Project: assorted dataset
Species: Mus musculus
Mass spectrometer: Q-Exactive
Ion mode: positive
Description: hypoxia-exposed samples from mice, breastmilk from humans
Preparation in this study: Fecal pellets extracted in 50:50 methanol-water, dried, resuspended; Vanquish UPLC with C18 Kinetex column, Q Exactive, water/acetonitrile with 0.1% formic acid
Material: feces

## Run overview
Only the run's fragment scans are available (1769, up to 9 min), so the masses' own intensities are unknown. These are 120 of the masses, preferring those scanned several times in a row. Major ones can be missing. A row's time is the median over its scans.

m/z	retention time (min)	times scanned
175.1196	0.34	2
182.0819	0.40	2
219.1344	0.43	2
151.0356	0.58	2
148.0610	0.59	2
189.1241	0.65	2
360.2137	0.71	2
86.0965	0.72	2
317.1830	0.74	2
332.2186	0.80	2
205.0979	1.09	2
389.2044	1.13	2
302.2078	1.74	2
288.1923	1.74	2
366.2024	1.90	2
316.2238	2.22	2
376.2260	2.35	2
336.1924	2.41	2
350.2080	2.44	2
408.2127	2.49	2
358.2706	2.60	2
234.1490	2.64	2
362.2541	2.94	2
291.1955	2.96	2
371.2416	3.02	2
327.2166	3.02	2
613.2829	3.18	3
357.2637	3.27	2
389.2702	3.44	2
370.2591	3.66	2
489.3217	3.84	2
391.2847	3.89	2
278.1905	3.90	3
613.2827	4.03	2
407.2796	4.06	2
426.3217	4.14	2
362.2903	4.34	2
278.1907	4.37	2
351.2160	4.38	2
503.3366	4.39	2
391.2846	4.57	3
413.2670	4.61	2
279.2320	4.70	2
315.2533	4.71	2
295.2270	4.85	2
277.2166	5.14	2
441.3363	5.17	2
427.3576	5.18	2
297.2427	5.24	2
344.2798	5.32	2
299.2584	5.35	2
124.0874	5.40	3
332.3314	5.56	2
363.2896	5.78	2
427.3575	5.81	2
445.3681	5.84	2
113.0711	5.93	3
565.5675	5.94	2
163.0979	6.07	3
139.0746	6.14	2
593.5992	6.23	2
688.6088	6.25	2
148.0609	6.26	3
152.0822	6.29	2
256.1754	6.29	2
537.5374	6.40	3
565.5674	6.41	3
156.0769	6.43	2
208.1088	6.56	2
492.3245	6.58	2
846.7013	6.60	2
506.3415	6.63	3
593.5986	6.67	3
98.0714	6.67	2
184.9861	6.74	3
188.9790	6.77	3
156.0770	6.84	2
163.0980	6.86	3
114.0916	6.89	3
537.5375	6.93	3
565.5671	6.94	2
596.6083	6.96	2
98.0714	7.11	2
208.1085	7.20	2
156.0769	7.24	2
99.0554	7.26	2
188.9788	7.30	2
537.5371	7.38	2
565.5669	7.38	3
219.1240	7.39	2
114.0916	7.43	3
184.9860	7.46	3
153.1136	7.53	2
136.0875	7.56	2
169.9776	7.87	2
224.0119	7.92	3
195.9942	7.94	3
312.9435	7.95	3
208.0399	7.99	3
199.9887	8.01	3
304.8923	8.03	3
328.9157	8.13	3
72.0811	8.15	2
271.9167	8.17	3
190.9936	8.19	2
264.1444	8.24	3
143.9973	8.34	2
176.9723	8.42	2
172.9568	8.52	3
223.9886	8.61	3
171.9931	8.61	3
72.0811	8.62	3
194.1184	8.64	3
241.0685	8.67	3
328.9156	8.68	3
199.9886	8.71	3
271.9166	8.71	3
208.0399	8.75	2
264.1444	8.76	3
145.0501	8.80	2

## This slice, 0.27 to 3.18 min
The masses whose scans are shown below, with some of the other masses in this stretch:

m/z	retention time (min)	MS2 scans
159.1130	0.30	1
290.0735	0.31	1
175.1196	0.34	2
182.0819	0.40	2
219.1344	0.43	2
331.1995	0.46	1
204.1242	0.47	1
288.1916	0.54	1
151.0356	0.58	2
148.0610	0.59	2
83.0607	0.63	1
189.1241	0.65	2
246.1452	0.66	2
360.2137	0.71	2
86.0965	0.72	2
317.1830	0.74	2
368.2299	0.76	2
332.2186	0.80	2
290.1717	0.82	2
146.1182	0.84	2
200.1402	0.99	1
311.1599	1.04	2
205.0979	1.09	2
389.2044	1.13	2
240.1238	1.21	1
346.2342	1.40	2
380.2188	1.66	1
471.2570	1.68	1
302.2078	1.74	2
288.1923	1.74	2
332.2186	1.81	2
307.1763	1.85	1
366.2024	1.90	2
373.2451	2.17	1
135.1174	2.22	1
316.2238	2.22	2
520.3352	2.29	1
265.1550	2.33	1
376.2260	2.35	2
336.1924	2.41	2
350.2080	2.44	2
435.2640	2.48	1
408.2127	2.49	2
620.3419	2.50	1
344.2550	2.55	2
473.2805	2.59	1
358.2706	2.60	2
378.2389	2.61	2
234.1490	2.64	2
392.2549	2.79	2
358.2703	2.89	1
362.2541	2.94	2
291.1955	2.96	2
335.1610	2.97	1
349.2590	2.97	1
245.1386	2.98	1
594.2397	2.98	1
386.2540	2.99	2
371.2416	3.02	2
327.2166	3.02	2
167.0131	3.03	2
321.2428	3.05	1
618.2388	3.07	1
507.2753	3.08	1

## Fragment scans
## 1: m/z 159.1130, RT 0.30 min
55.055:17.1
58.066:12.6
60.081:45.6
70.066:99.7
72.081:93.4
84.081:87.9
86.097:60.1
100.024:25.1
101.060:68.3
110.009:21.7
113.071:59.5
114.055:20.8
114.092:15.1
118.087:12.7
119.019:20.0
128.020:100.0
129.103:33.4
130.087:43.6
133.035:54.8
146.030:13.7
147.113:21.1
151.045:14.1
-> C7H15N2O2+; most likely C7H14N2O2 as [M+H]+. No structure assigned.
Peak assignments: 130.087 = C6H12NO2+ loss of CH3N; 129.103 = C6H13N2O+ loss of CH2O; 118.087 = C5H12NO2+ loss of C2H3N; 114.092 = C6H12NO+ loss of CH3NO; 114.055 = C5H8NO2+ loss of C2H7N; 113.071 = C5H9N2O+ loss of C2H6O; 101.060 = C5H9O2+ loss of C2H6N2; 86.097 = C5H12N+ loss of C2H3NO2; 84.081 = C5H10N+ loss of C2H5NO2; 72.081 = C4H10N+ loss of C3H5NO2; 70.066 = C4H8N+ loss of C3H7NO2; 60.081 = C3H10N+ loss of C4H5NO2; 58.066 = C3H8N+; 55.055 = C4H7+

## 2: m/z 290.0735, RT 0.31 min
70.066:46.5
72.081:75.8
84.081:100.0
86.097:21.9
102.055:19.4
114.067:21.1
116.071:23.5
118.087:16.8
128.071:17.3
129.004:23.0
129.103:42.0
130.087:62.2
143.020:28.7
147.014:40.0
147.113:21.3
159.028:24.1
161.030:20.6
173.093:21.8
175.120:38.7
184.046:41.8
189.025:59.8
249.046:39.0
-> By mass alone: 128.071 C6H10NO2+, 116.071 C5H10NO2+, 114.067 C4H8N3O+, 102.055 C4H8NO2+, 86.097 C5H12N+, 84.081 C5H10N+, 72.081 C4H10N+, 70.066 C4H8N+. Ranked ion formulas (unconfirmed): C8H12N5O7+ 0.24.

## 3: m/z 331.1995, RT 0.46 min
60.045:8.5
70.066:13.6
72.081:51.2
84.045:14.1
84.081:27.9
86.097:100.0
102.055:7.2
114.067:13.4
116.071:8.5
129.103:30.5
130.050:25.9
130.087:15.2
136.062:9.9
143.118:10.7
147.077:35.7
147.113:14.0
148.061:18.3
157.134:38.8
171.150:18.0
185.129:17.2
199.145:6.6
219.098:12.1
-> By mass alone: 171.150 C9H19N2O+, 157.134 C8H17N2O+, 148.061 C5H10NO4+, 147.113 C6H15N2O2+, 147.077 C5H11N2O3+, 143.118 C7H15N2O+, 136.062 C5H6N5+, 130.087 C6H12NO2+, 130.050 C5H8NO3+, 129.103 C6H13N2O+, 116.071 C5H10NO2+, 114.067 C4H8N3O+, 102.055 C4H8NO2+, 86.097 C5H12N+, 84.081 C5H10N+, 84.045 C4H6NO+, 72.081 C4H10N+, 70.066 C4H8N+, 60.045 C2H6NO+.

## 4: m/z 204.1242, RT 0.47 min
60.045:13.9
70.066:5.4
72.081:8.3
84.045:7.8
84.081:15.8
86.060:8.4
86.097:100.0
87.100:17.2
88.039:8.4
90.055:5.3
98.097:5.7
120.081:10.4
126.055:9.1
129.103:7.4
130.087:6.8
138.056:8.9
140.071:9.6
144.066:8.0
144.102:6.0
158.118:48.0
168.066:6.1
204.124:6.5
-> Losses from the precursor: CH2O2 to 158.118. By mass alone: 158.118 C8H16NO2+, 144.102 C7H14NO2+, 144.066 C6H10NO3+, 130.087 C6H12NO2+, 129.103 C6H13N2O+, 98.097 C6H12N+, 90.055 C3H8NO2+, 88.039 C3H6NO2+, 86.097 C5H12N+, 86.060 C4H8NO+, 84.081 C5H10N+, 84.045 C4H6NO+, 72.081 C4H10N+, 70.066 C4H8N+, 60.045 C2H6NO+.

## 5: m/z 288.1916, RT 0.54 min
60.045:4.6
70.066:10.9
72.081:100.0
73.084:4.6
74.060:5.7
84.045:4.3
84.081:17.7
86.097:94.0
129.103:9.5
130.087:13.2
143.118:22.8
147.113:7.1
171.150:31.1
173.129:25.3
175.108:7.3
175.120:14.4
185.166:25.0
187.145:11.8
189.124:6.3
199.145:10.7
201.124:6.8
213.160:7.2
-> C13H26N3O4+; most likely C13H25N3O4 as [M+H]+. No structure assigned. A better scan would help confirm this.
Peak assignments: 213.160 = C11H21N2O2+ loss of C2H5NO2; 201.124 = C9H17N2O3+ loss of C4H9NO; 199.145 = C10H19N2O2+ loss of C3H7NO2; 189.124 = C8H17N2O3+ loss of C5H9NO; 187.145 = C9H19N2O2+; 185.166 = C10H21N2O+; 175.108 = C7H15N2O3+; 173.129 = C8H17N2O2+; 171.150 = C9H19N2O+; 147.113 = C6H15N2O2+; 143.118 = C7H15N2O+; 130.087 = C6H12NO2+; 129.103 = C6H13N2O+; 86.097 = C5H12N+; 84.081 = C5H10N+; 84.045 = C4H6NO+; 74.060 = C3H8NO+; 72.081 = C4H10N+; 70.066 = C4H8N+; 60.045 = C2H6NO+

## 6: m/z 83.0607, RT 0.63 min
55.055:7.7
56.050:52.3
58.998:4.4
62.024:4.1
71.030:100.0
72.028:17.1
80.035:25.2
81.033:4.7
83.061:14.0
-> The ion is C4H7N2+. A better scan would help confirm this. Some main peaks are unassigned, so the spectrum may be mixed.

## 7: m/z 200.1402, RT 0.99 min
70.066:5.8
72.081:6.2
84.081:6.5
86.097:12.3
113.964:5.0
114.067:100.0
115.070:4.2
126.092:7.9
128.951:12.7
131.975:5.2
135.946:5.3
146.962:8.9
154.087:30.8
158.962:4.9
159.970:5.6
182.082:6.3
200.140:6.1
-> Ion formula probably C9H18N3O2+. Possibly formed in the source.
Peak assignments: 200.140 = precursor; 154.087 = C8H12NO2+ loss of CH6N2; 126.092 = C7H12NO+ loss of C2H6N2O; 114.067 = C4H8N3O+ loss of C5H10O; 86.097 = C5H12N+; 84.081 = C5H10N+; 72.081 = C4H10N+; 70.066 = C4H8N+

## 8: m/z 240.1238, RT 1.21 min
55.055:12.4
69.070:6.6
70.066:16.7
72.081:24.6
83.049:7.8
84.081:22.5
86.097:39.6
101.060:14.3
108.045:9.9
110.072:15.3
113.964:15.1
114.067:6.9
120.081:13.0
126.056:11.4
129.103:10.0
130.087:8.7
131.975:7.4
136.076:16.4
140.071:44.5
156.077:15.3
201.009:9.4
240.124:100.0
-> C12H18NO4+; most likely C12H17NO4 as [M+H]+. No structure assigned.
Peak assignments: 240.124 = precursor; 140.071 = C7H10NO2+; 136.076 = C8H10NO+; 130.087 = C6H12NO2+; 126.056 = C6H8NO2+; 120.081 = C8H10N+; 108.045 = C6H6NO+; 101.060 = C5H9O2+; 86.097 = C5H12N+; 84.081 = C5H10N+; 83.049 = C5H7O+; 72.081 = C4H10N+; 70.066 = C4H8N+; 69.070 = C5H9+; 55.055 = C4H7+

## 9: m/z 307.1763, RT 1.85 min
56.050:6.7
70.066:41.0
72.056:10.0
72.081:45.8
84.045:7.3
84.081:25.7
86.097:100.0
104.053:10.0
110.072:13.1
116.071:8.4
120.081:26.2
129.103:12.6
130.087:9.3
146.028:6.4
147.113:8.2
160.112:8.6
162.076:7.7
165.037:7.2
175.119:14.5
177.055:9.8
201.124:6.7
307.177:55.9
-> Ion formula probably C15H23N4O3+.
Peak assignments: 307.177 = precursor; 201.124 = C9H17N2O3+; 177.055 = C10H9O3+; 175.119 = C6H15N4O2+; 160.112 = C11H14N+; 147.113 = C6H15N2O2+; 130.087 = C6H12NO2+; 129.103 = C6H13N2O+; 120.081 = C8H10N+; 116.071 = C5H10NO2+; 110.072 = C5H8N3+; 86.097 = C5H12N+; 84.081 = C5H10N+; 84.045 = C4H6NO+; 72.081 = C4H10N+; 70.066 = C4H8N+; 56.050 = C3H6N+

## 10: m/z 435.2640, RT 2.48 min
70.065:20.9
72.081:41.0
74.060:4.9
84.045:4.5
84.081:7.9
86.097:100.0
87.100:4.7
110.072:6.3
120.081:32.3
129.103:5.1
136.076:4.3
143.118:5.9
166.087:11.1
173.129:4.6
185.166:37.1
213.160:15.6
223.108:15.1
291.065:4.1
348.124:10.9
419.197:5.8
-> By mass alone: 143.118 C7H15N2O+, 129.103 C6H13N2O+, 120.081 C8H10N+, 110.072 C5H8N3+, 86.097 C5H12N+, 84.081 C5H10N+, 72.081 C4H10N+, 70.065 C4H8N+. Ranked ion formulas (unconfirmed): C27H35N2O3+ 0.26; C19H39N4O5S+ 0.09.

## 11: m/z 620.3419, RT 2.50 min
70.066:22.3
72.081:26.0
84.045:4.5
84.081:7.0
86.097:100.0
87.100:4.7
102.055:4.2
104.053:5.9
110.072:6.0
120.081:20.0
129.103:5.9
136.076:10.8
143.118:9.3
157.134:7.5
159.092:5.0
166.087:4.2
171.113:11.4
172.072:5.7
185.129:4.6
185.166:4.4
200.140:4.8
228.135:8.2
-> By mass alone: 172.072 C6H10N3O3+, 171.113 C8H15N2O2+, 157.134 C8H17N2O+, 143.118 C7H15N2O+, 136.076 C8H10NO+, 129.103 C6H13N2O+, 120.081 C8H10N+, 110.072 C5H8N3+, 86.097 C5H12N+, 84.081 C5H10N+, 72.081 C4H10N+, 70.066 C4H8N+.

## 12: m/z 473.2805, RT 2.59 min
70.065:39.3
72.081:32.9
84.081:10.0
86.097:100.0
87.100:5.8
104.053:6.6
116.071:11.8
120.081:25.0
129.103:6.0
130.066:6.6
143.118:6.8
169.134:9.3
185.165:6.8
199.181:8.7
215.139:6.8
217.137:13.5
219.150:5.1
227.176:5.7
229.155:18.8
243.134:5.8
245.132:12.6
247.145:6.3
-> By mass alone: 169.134 C9H17N2O+, 143.118 C7H15N2O+, 130.066 C9H8N+, 129.103 C6H13N2O+, 120.081 C8H10N+, 116.071 C5H10NO2+, 86.097 C5H12N+, 84.081 C5H10N+, 72.081 C4H10N+, 70.065 C4H8N+.

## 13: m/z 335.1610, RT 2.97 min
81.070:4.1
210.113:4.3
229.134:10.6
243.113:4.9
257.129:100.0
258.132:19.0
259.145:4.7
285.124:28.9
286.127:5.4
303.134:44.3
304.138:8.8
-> C17H23N2O5+; most likely C17H22N2O5 as [M+H]+. No structure assigned.
Peak assignments: 303.134 = C16H19N2O4+ loss of CH4O; 285.124 = C16H17N2O3+; 259.145 = C15H19N2O2+ loss of C2H4O3; 257.129 = C15H17N2O2+ loss of C2H6O3; 243.113 = C14H15N2O2+ loss of C3H8O3; 229.134 = C14H17N2O+; 210.113 = C11H16NO3+; 81.070 = C6H9+

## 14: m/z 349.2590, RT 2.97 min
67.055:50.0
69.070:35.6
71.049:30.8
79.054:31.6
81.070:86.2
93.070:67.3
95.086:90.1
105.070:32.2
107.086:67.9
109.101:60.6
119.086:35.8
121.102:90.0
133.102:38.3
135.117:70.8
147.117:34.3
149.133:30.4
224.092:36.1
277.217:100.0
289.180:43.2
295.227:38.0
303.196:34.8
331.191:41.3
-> Losses from the precursor: 3 H2O to 295.227. By mass alone: 149.133 C11H17+, 147.117 C11H15+, 135.117 C10H15+, 133.102 C10H13+, 119.086 C9H11+, 109.101 C8H13+, 107.086 C8H11+, 105.070 C8H9+, 95.086 C7H11+, 93.070 C7H9+, 81.070 C6H9+, 79.054 C6H7+, 71.049 C4H7O+, 69.070 C5H9+, 67.055 C5H7+.

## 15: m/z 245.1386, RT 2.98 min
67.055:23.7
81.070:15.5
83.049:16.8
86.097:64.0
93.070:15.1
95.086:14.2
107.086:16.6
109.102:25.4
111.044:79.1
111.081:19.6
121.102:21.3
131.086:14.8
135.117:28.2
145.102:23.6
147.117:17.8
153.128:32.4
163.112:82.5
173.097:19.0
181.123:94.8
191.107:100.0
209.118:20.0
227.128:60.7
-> Losses from the precursor: H2O to 227.128, 2 H2O to 209.118, 3 H2O to 191.107, CH2O2 + H2O to 181.123. By mass alone: 153.128 C10H17O+, 135.117 C10H15+, 111.081 C7H11O+, 111.044 C6H7O2+, 109.102 C8H13+, 107.086 C8H11+, 95.086 C7H11+, 93.070 C7H9+, 86.097 C5H12N+, 83.049 C5H7O+, 81.070 C6H9+, 67.055 C5H7+.

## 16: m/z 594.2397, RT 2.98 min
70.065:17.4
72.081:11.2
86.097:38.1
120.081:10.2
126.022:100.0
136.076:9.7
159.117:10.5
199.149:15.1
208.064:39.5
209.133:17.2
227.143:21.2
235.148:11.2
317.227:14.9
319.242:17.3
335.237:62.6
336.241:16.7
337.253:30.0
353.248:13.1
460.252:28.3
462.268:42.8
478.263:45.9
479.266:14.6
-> C26H44NO10S2+; most likely C26H43NO10S2 as [M+H]+. No structure assigned. Likely class: Steroids and steroid derivatives.
Peak assignments: 353.248 = C24H33O2+; 337.253 = C24H33O+; 335.237 = C24H31O+; 319.242 = C24H31+; 317.227 = C24H29+; 235.148 = C18H19+; 227.143 = C16H19O+; 209.133 = C16H17+; 208.064 = C7H14NO4S+; 199.149 = C15H19+; 159.117 = C12H15+; 136.076 = C8H10NO+; 126.022 = C2H8NO3S+; 120.081 = C8H10N+; 86.097 = C5H12N+; 72.081 = C4H10N+; 70.065 = C4H8N+

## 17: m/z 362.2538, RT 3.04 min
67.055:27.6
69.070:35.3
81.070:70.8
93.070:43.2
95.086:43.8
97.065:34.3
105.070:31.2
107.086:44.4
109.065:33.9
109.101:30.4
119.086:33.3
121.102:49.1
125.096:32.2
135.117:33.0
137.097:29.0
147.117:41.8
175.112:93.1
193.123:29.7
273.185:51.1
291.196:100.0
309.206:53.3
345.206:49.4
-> C18H36NO6+; most likely C18H32O6 as [M+NH4]+. No structure assigned.
Structure candidates for C18H32O6 [M+NH4]+, most likely first: delta14-10-PhytoF, CCC(O)C=CC1OC(C(O)CCCCCCCC(=O)O)CC1O: 0.13; delta14-9-PhytoF, CCC(O)C=CC(O)C1CC(O)C(CCCCCCCC(=O)O)O1: 0.09; delta10-13-PhytoF, CCC1OC(C(O)C=CC(O)CCCCCCCC(=O)O)CC1O: 0.04; FA 18:2+4O, CCC(O)C1CC(O)C(C=CC(O)CCCCCCCC(=O)O)O1: 0.04; not listed: 0.70
Peak assignments: 309.206 = C18H29O4+ loss of 2 H2O + NH3; 291.196 = C18H27O3+; 273.185 = C18H25O2+; 193.123 = C12H17O2+; 175.112 = C12H15O+; 147.117 = C11H15+; 137.097 = C9H13O+; 135.117 = C10H15+; 125.096 = C8H13O+; 119.086 = C9H11+; 109.101 = C8H13+; 109.065 = C7H9O+; 107.086 = C8H11+; 105.070 = C8H9+; 97.065 = C6H9O+; 95.086 = C7H11+; 93.070 = C7H9+; 81.070 = C6H9+; 69.070 = C5H9+; 67.055 = C5H7+

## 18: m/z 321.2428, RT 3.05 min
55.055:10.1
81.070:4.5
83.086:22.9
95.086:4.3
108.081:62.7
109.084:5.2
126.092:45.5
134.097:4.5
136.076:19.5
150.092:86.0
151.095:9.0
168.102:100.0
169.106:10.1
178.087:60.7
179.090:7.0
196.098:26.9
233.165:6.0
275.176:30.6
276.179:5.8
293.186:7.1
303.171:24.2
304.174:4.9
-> Ion formula probably C20H33O3+. A better scan would help confirm this. Some main peaks are unassigned, so the spectrum may be mixed.

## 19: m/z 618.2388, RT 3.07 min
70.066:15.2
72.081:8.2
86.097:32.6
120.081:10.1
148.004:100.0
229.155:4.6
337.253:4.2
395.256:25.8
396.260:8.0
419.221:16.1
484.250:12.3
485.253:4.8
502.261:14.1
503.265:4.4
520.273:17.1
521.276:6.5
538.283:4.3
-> [M+Na]+ of C26H45NO10S2; a weak lead is 3-Sulfocholyltaurine, CC(CCC(=O)NCCS(=O)(=O)O)C1CCC2C3C(O)CC4CC(OS(=O)(=O)O)CCC4(C)C3CC(O)C12C or something close to it. Likely class: Steroids and steroid derivatives.
Structure candidates for C26H45NO10S2 [M+Na]+, most likely first: 3-Sulfocholyltaurine, CC(CCC(=O)NCCS(=O)(=O)O)C1CCC2C3C(O)CC4CC(OS(=O)(=O)O)CCC4(C)C3CC(O)C12C: 0.13; CC(CCC(=O)NCCS(=O)(=O)O)C1CCC2C3C(OS(=O)(=O)O)CC4CC(O)CCC4(C)C3CC(O)C12C: 0.09; CC(CCC(=O)NCCS(=O)(=O)O)C1CCC2C3C(OS(=O)(=O)O)C(O)C4CC(O)CCC4(C)C3CCC12C: 0.07; not listed: 0.71
Peak assignments: 538.283 = C26H45NNaO7S+ loss of SO3; 520.273 = C26H43NNaO6S+ loss of H2O4S; 502.261 = C25H42O8S+•; 484.250 = C25H40O7S+•; 337.253 = C24H33O+; 148.004 = C2H7NNaO3S+; 120.081 = C8H10N+; 86.097 = C5H12N+; 72.081 = C4H10N+; 70.066 = C4H8N+

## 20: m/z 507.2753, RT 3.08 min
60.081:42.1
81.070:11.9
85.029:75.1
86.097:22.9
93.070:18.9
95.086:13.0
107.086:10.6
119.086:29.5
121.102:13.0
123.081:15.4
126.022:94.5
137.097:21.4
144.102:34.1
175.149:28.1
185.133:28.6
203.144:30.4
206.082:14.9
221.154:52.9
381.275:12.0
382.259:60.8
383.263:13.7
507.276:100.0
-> C23H43N2O8S+; most likely C23H42N2O8S as [M+H]+. No structure assigned.
Structure candidates for C23H42N2O8S [M+H]+, most likely first: C[N+](C)(C)CC(CC(=O)[O-])OC(=O)CCCCCCCC=CCCCC(=O)NCCS(=O)(=O)O (in silico): 0.11; not listed: 0.89
Peak assignments: 507.276 = precursor; 382.259 = C21H36NO5+; 381.275 = C21H37N2O4+; 221.154 = C14H21O2+; 206.082 = C11H12NO3+; 203.144 = C14H19O+; 185.133 = C14H17+; 175.149 = C13H19+; 144.102 = C7H14NO2+; 137.097 = C9H13O+; 126.022 = C2H8NO3S+; 123.081 = C8H11O+; 119.086 = C9H11+; 107.086 = C8H11+; 95.086 = C7H11+; 93.070 = C7H9+; 86.097 = C5H12N+; 85.029 = C4H5O2+; 81.070 = C6H9+; 60.081 = C3H10N+

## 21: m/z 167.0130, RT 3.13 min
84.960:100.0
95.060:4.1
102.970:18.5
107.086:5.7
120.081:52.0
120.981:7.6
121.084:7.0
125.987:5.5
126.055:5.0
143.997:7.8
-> Probably not a sample metabolite as such: calcium adduct ion, CaC5H7N2O2+. A better scan would help confirm this.

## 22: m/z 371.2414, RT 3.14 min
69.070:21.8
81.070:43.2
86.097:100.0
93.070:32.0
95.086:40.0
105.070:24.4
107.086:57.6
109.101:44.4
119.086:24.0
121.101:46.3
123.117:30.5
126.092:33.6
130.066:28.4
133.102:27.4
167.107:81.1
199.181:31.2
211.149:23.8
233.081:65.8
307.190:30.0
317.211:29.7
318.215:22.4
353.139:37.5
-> By mass alone: 133.102 C10H13+, 130.066 C9H8N+, 126.092 C7H12NO+, 123.117 C9H15+, 119.086 C9H11+, 109.101 C8H13+, 107.086 C8H11+, 105.070 C8H9+, 95.086 C7H11+, 93.070 C7H9+, 86.097 C5H12N+, 81.070 C6H9+, 69.070 C5H9+.

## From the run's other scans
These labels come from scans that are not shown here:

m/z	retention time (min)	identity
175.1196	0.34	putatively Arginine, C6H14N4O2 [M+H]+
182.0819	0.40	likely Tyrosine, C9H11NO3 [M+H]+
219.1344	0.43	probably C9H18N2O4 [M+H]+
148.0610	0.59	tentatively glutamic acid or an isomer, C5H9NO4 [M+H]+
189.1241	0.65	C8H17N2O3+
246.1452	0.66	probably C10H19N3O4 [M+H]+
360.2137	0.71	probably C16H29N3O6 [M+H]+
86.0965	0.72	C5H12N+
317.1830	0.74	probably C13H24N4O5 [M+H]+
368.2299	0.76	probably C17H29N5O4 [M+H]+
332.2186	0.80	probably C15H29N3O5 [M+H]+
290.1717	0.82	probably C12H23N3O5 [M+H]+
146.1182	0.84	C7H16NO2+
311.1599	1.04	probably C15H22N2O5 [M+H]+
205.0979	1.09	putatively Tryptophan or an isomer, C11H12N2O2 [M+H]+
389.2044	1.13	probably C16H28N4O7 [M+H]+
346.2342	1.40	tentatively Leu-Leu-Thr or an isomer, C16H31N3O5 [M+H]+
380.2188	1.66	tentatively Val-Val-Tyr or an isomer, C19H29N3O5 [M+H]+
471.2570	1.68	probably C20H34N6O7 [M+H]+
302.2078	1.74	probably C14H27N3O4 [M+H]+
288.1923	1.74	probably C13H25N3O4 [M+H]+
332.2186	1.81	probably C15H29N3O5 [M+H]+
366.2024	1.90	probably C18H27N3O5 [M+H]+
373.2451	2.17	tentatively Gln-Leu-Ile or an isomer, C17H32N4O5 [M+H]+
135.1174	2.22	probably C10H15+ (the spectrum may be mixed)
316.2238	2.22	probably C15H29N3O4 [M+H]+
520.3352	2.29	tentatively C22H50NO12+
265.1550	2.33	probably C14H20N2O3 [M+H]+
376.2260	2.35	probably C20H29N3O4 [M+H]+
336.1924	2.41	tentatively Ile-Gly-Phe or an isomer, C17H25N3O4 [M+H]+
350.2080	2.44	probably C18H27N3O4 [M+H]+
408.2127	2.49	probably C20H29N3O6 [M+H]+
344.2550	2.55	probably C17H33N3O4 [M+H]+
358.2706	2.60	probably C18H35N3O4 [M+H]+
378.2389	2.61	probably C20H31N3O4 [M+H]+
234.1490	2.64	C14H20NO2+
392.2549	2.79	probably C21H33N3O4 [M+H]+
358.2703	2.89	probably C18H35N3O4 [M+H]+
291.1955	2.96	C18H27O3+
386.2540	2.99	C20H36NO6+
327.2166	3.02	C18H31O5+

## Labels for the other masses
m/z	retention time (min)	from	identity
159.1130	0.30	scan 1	probably C7H14N2O2 [M+H]+
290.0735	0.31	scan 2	no label
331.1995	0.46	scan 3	no label
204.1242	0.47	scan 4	no label
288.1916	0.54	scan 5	probably C13H25N3O4 [M+H]+
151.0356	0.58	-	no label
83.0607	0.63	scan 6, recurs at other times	probably C4H7N2+ (the spectrum may be mixed) (perhaps background, or a peak's tail)
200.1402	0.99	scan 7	tentatively C9H18N3O2+
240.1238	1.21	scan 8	probably C12H17NO4 [M+H]+
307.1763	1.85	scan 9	tentatively C15H23N4O3+
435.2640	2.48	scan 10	no label
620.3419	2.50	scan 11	no label
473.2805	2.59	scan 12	no label
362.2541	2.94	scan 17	probably C18H32O6 [M+NH4]+
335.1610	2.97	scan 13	probably C17H22N2O5 [M+H]+
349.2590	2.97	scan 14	no label
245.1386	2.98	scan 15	no label
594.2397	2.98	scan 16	probably C26H43NO10S2 [M+H]+
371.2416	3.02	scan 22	no label
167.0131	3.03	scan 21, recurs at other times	probably a calcium adduct ion (perhaps background, or a peak's tail)
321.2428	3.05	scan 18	tentatively C20H33O3+ (the spectrum may be mixed)
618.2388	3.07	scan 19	tentatively 3-Sulfocholyltaurine or an isomer, C26H45NO10S2 [M+Na]+
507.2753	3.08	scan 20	probably C23H42N2O8S [M+H]+